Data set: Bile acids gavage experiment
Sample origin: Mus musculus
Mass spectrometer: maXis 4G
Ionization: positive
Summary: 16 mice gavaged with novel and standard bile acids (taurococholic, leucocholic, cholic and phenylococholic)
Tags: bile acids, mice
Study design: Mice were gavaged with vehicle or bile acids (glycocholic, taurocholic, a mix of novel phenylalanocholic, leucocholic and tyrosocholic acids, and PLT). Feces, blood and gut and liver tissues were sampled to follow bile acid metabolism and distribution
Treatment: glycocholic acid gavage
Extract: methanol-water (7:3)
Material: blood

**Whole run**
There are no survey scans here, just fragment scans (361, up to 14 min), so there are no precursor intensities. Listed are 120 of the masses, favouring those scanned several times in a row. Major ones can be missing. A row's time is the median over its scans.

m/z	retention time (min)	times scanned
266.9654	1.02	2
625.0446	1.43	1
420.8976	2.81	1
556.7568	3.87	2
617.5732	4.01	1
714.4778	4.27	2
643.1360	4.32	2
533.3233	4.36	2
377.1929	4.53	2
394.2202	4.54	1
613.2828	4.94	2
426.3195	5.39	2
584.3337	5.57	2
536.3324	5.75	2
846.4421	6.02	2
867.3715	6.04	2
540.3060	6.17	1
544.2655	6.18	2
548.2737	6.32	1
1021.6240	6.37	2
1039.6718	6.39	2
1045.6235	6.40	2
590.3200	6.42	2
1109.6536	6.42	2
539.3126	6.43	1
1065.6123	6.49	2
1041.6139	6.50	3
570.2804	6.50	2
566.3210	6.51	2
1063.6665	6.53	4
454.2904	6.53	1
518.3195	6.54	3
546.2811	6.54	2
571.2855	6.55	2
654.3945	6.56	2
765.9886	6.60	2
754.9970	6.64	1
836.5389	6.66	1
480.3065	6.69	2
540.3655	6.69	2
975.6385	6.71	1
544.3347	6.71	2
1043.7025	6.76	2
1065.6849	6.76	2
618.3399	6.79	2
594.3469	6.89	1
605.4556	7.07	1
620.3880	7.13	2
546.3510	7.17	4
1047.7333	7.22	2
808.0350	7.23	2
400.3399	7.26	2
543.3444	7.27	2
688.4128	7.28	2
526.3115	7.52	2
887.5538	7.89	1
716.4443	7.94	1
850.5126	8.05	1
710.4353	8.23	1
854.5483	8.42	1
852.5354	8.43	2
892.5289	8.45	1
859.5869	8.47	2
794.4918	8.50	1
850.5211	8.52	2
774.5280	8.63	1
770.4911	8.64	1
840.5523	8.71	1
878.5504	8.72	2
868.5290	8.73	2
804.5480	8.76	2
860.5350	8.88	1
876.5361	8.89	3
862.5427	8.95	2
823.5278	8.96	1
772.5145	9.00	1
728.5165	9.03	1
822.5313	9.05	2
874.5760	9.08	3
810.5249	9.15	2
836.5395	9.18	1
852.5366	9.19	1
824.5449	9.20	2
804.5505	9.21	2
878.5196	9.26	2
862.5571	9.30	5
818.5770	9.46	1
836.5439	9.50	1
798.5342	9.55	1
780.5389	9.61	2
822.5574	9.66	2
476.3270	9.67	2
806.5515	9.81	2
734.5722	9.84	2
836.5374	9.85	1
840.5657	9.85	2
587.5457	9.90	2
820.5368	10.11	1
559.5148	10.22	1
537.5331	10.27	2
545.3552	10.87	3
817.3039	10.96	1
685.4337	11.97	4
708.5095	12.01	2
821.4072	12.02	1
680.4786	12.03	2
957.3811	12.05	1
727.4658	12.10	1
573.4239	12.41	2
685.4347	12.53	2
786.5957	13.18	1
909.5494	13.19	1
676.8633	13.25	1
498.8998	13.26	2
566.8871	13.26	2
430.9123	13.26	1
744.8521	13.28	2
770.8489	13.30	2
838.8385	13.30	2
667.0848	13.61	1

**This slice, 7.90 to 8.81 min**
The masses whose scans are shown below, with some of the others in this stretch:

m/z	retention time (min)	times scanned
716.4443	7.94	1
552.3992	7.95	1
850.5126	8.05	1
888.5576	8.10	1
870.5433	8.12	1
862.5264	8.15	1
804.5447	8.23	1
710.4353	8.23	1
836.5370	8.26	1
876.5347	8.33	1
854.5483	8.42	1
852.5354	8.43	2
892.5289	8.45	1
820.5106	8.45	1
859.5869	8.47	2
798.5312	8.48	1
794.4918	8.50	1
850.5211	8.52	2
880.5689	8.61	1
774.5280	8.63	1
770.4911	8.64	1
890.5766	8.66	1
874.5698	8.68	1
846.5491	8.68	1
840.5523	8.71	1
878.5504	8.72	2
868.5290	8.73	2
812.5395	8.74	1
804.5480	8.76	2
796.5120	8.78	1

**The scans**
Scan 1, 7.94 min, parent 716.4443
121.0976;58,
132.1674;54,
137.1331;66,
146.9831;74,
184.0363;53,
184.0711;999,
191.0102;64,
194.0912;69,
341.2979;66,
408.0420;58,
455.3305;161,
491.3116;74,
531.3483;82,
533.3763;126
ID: Ion formula probably C37H67NO10P+.

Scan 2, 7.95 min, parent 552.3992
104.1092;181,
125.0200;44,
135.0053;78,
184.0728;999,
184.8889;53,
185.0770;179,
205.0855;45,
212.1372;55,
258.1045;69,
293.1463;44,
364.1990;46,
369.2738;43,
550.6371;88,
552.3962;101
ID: Likely formula C28H58NO7P ([M+H]+, ion C28H59NO7P+). (p = 0.96). Class: Glycerophospholipids.
Peaks:
m/z 205.0855 C12H13O3+

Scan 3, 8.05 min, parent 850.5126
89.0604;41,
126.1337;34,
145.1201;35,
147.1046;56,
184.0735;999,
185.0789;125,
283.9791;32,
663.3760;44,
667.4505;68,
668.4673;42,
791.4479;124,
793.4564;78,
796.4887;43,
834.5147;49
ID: Ion formula probably C46H77NO11P+. A better scan would help confirm this. (p = 0.72).
Peaks:
m/z 791.4479 C43H68O11P+ (loss of C3H9N)
m/z 796.4887 C46H71NO8P+ (loss of 3 H2O)

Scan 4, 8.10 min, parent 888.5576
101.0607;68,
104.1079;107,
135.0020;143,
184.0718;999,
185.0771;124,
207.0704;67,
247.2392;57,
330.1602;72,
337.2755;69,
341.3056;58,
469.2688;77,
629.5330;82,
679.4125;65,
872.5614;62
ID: Fragments with one fitting formula: 104.1079 C5H14NO+, 101.0607 C5H9O2+. Formula: undetermined. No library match.

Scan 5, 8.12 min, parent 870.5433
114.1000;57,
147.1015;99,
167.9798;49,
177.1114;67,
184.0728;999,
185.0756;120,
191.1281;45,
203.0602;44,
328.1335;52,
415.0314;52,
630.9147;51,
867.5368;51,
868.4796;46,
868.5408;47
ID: Likely formula C46H80NO12P ([M+H]+, ion C46H81NO12P+). (p = 0.70).
Peaks:
m/z 147.1015 C7H15O3+
m/z 191.1281 C9H19O4+

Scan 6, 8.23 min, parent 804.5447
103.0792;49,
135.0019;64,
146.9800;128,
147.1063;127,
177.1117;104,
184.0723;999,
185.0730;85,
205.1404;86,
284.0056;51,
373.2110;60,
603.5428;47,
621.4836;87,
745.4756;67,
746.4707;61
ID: Likely formula C46H78NO8P ([M+H]+, ion C46H79NO8P+). (p = 0.74).
Peaks:
m/z 745.4756 C43H70O8P+ (loss of C3H9N)

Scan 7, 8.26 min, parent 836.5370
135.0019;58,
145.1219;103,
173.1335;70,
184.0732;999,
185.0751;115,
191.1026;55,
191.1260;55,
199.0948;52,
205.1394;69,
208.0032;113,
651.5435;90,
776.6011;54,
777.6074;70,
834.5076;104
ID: Probably PS 40:6, C46H78NO10P, as [M+H]+. (p = 0.71).
Peaks:
m/z 145.1219 C8H17O2+
m/z 173.1335 C13H17+

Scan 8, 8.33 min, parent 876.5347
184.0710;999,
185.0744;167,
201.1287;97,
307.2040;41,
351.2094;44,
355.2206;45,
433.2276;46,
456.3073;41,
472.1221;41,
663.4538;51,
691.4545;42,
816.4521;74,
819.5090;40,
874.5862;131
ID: Ion formula probably C48H79NO11P+.

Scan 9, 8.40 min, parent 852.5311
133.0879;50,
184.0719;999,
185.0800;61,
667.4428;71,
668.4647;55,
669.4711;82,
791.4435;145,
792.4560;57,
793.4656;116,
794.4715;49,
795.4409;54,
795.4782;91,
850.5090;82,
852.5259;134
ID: Ion formula probably C46H79NO11P+. A better scan would help confirm this. (p = 0.80).
Peaks:
m/z 185.0800 C9H13O4+
m/z 793.4656 C43H70O11P+ (loss of C3H9N)
m/z 795.4782 C43H72O11P+ (loss of C3H7N)

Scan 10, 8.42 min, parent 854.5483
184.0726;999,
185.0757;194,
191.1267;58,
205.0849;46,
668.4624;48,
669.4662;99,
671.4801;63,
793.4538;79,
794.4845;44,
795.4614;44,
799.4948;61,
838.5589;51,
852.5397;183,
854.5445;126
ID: Ion formula probably C46H81NO11P+. (p = 0.58).
Peaks:
m/z 191.1267 C9H19O4+
m/z 205.0849 C12H13O3+
m/z 669.4662 C34H70O10P+
m/z 671.4801 C41H68O5P+

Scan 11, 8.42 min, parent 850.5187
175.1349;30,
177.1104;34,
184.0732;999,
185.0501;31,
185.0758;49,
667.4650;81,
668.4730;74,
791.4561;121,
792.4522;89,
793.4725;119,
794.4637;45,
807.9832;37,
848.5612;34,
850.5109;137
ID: Tentatively the lipid PC 38:8;O3 (C46H76NO11P, [M+H]+). (p = 0.59).
Peaks:
m/z 791.4561 C43H68O11P+ (loss of C3H9N)
m/z 793.4725 C43H70O11P+ (loss of C3H7N)
m/z 794.4637 C42H69NO11P+ (loss of C4H8)

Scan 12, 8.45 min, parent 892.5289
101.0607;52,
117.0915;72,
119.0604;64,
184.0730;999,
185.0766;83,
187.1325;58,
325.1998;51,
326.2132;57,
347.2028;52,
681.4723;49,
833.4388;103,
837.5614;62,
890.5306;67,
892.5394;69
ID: Ion formula probably C48H79NO12P+. (p = 0.64).
Peaks:
m/z 101.0607 C5H9O2+
m/z 117.0915 C6H13O2+
m/z 187.1325 C10H19O3+
m/z 325.1998 C18H29O5+
m/z 326.2132 C21H28NO2+
m/z 347.2028 C24H27O2+
m/z 892.5394 C48H79NO12P+ (precursor)

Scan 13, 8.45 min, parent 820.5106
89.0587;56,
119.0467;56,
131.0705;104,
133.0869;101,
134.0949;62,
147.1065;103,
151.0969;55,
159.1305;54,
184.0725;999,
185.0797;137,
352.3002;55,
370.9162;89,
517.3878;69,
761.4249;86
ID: Ion formula probably C43H76NNaO10P+. Another ion of the same compound would help confirm this. (p = 0.59).
Peaks:
m/z 119.0467 C6H8NaO+
m/z 131.0705 C6H11O3+
m/z 134.0949 C7H13NNa+
m/z 151.0969 C6H15O4+

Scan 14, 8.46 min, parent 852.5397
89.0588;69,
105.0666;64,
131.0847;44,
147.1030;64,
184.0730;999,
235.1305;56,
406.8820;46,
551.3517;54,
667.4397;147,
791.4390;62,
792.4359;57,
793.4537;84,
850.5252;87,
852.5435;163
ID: Ion formula probably C46H79NO11P+. A better scan would help confirm this. (p = 0.73).
Peaks:
m/z 131.0847 C10H11+
m/z 147.1030 C7H15O3+
m/z 551.3517 C31H52O6P+
m/z 852.5435 C46H79NO11P+ (precursor)

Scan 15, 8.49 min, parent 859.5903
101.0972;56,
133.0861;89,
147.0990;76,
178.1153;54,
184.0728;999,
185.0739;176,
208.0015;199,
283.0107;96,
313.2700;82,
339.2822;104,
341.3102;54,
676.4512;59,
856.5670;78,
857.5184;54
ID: Ion formula probably C49H84N2O8P+. (p = 0.64).
Peaks:
m/z 101.0972 C6H13O+
m/z 208.0015 C5H7NO6P+
m/z 283.0107 C10H8N2O6P+
Possible structures for C49H80NO8P [M+NH4]+ (probability):
CCC=CCC=CCC=CCC=CCC=CCCCC(=O)NCCOP(=O)(O)OCC(O)COC(=O)CCCCCCCC=CCC=CCC=CCC=CCCCCC, p=0.05
CCC=CCC=CCC=CCC=CCC=CCC=CCC=CCCCC(=O)NCCOP(=O)(O)OCC(O)COC(=O)CCCCCCCC=CCC=CCCCCC, p=0.04
CCC=CCC=CCC=CCC=CCC=CCCCCCC(=O)OCC(O)COP(=O)(O)OCCNC(=O)CCCCCC=CCC=CCC=CCC=CCCCCC, p=0.03
not listed, p=0.88

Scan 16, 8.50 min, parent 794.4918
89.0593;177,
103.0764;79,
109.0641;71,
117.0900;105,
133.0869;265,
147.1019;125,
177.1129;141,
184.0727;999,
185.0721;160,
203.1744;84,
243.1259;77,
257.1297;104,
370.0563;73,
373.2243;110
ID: Tentatively the lipid PS 37:6 (C43H72NO10P, [M+H]+). (p = 0.58).
Peaks:
m/z 103.0764 C5H11O2+
m/z 109.0641 C7H9O+
m/z 117.0900 C6H13O2+
m/z 147.1019 C7H15O3+
m/z 257.1297 C13H22O3P+
m/z 373.2243 C19H33O7+

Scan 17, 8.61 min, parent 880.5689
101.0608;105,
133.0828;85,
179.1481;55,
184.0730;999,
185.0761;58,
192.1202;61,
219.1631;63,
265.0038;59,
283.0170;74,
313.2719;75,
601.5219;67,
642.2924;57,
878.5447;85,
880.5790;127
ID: Fragments with one fitting formula: 101.0608 C5H9O2+. Formula: undetermined. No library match.

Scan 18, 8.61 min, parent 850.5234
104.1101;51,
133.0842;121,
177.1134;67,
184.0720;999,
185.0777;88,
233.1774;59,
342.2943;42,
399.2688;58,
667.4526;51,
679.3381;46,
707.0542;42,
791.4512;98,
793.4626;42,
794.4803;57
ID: Ion formula probably C46H77NO11P+. A better scan would help confirm this. (p = 0.73).
Peaks:
m/z 791.4512 C43H68O11P+ (loss of C3H9N)
m/z 793.4626 C43H70O11P+ (loss of C3H7N)

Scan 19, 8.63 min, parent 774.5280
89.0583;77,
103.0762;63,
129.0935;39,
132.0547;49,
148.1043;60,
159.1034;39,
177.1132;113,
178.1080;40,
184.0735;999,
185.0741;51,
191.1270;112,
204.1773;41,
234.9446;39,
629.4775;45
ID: Tentatively the lipid PS 35:2 (C41H76NO10P, [M+H]+). A better scan would help confirm this. (p = 0.65).
Peaks:
m/z 103.0762 C5H11O2+
m/z 191.1270 C9H19O4+

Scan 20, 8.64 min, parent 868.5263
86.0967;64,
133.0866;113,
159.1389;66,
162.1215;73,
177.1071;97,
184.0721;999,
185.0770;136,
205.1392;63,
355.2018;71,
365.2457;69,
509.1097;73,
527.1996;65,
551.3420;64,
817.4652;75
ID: Ion formula probably C46H79NO12P+. (p = 0.56).
Peaks:
m/z 86.0967 C5H12N+
m/z 159.1389 C9H19O2+
m/z 355.2018 C19H32O4P+

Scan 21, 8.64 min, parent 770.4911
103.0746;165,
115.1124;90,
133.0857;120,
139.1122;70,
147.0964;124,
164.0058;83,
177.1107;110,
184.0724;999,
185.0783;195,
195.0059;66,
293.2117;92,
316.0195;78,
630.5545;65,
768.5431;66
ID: Probably PS 35:4, C41H72NO10P, as [M+H]+. (p = 0.74).
Peaks:
m/z 103.0746 C5H11O2+
m/z 115.1124 C7H15O+
m/z 139.1122 C9H15O+
m/z 195.0059 C5H8O6P+
m/z 293.2117 C18H29O3+

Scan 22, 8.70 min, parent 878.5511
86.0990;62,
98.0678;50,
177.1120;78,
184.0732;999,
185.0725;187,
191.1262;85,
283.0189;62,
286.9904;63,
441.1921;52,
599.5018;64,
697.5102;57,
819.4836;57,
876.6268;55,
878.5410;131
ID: Ion formula probably C48H81NO11P+. (p = 0.64). Class: Glycerophospholipids.
Peaks:
m/z 599.5018 C39H67O4+
m/z 819.4836 C45H72O11P+ (loss of C3H9N)

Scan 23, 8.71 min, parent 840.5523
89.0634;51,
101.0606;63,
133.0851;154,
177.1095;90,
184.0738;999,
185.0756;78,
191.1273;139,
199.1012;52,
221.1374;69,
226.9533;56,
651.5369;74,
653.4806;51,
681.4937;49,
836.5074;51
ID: Formula only (level 4): ion C49H79NO8P+; adduct uncertain.
Peaks:
m/z 101.0606 C5H9O2+
m/z 191.1273 C9H19O4+
m/z 681.4937 C46H65O4+

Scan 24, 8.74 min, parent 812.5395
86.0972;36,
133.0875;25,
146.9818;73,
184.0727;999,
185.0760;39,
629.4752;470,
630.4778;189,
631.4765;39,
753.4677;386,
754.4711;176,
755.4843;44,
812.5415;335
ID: Ion formula probably C42H80NNaO10P+. (p = 0.62). Class: Glycerophospholipids.
Peaks:
m/z 146.9818 C2H5NaO4P+
m/z 753.4677 C39H71NaO10P+ (loss of C3H9N)
m/z 755.4843 C39H73NaO10P+ (loss of C3H7N)
m/z 812.5415 C42H80NNaO10P+ (precursor)

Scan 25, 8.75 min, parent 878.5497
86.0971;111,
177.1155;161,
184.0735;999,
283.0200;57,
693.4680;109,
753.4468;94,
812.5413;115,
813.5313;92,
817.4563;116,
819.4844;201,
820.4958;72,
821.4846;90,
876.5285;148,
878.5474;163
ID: Ion formula probably C48H81NO11P+. (p = 0.80). Class: Glycerophospholipids.
Peaks:
m/z 86.0971 C5H12N+
m/z 177.1155 C11H15NO+•
m/z 283.0200 C8H12O9P+
m/z 693.4680 C36H70O10P+
m/z 812.5413 C44H79NO10P+ (loss of C4H2O)
m/z 813.5313 C44H78O11P+ (loss of C4H3N)
m/z 819.4844 C45H72O11P+ (loss of C3H9N)
m/z 878.5474 C48H81NO11P+ (precursor)

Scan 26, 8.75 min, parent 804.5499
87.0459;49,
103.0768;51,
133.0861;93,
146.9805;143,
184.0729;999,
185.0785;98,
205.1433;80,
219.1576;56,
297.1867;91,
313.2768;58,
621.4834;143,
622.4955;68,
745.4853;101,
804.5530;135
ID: Probably PC 38:7, C46H78NO8P, as [M+H]+. (p = 0.83).
Peaks:
m/z 205.1433 C10H21O4+
m/z 297.1867 C20H25O2+
m/z 745.4853 C43H70O8P+ (loss of C3H9N)
m/z 804.5530 C46H79NO8P+ (precursor)

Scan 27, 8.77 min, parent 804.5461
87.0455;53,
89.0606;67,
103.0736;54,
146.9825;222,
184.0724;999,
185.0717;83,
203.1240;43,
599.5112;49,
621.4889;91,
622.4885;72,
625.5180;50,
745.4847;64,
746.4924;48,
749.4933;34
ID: Probably PC 38:7, C46H78NO8P, as [M+H]+. (p = 0.89).
Peaks:
m/z 745.4847 C43H70O8P+ (loss of C3H9N)

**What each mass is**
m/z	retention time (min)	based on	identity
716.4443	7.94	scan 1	tentatively C37H67NO10P+
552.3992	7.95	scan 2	probably C28H58NO7P [M+H]+
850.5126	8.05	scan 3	tentatively C46H77NO11P+
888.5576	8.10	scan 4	unassigned
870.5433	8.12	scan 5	probably C46H80NO12P [M+H]+
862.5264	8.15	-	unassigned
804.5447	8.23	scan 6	probably C46H78NO8P [M+H]+
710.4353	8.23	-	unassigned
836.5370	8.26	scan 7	likely PS 40:6, C46H78NO10P [M+H]+
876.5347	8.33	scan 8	tentatively C48H79NO11P+
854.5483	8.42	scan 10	tentatively C46H81NO11P+
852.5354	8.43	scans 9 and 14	tentatively C46H79NO11P+
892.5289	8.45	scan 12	tentatively C48H79NO12P+
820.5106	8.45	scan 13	tentatively C43H76NNaO10P+
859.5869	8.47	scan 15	tentatively C49H84N2O8P+
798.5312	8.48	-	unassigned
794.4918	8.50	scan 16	tentatively PS 37:6, C43H72NO10P [M+H]+
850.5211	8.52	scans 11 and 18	tentatively PC 38:8;O3, C46H76NO11P [M+H]+
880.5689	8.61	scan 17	unassigned
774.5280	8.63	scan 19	tentatively PS 35:2, C41H76NO10P [M+H]+
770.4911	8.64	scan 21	likely PS 35:4, C41H72NO10P [M+H]+
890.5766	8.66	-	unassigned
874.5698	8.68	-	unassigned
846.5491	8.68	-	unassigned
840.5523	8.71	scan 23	C49H79NO8P+
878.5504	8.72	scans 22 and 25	tentatively C48H81NO11P+
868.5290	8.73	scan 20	tentatively C46H79NO12P+
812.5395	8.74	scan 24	tentatively C42H80NNaO10P+
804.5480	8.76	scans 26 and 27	likely PC 38:7, C46H78NO8P [M+H]+
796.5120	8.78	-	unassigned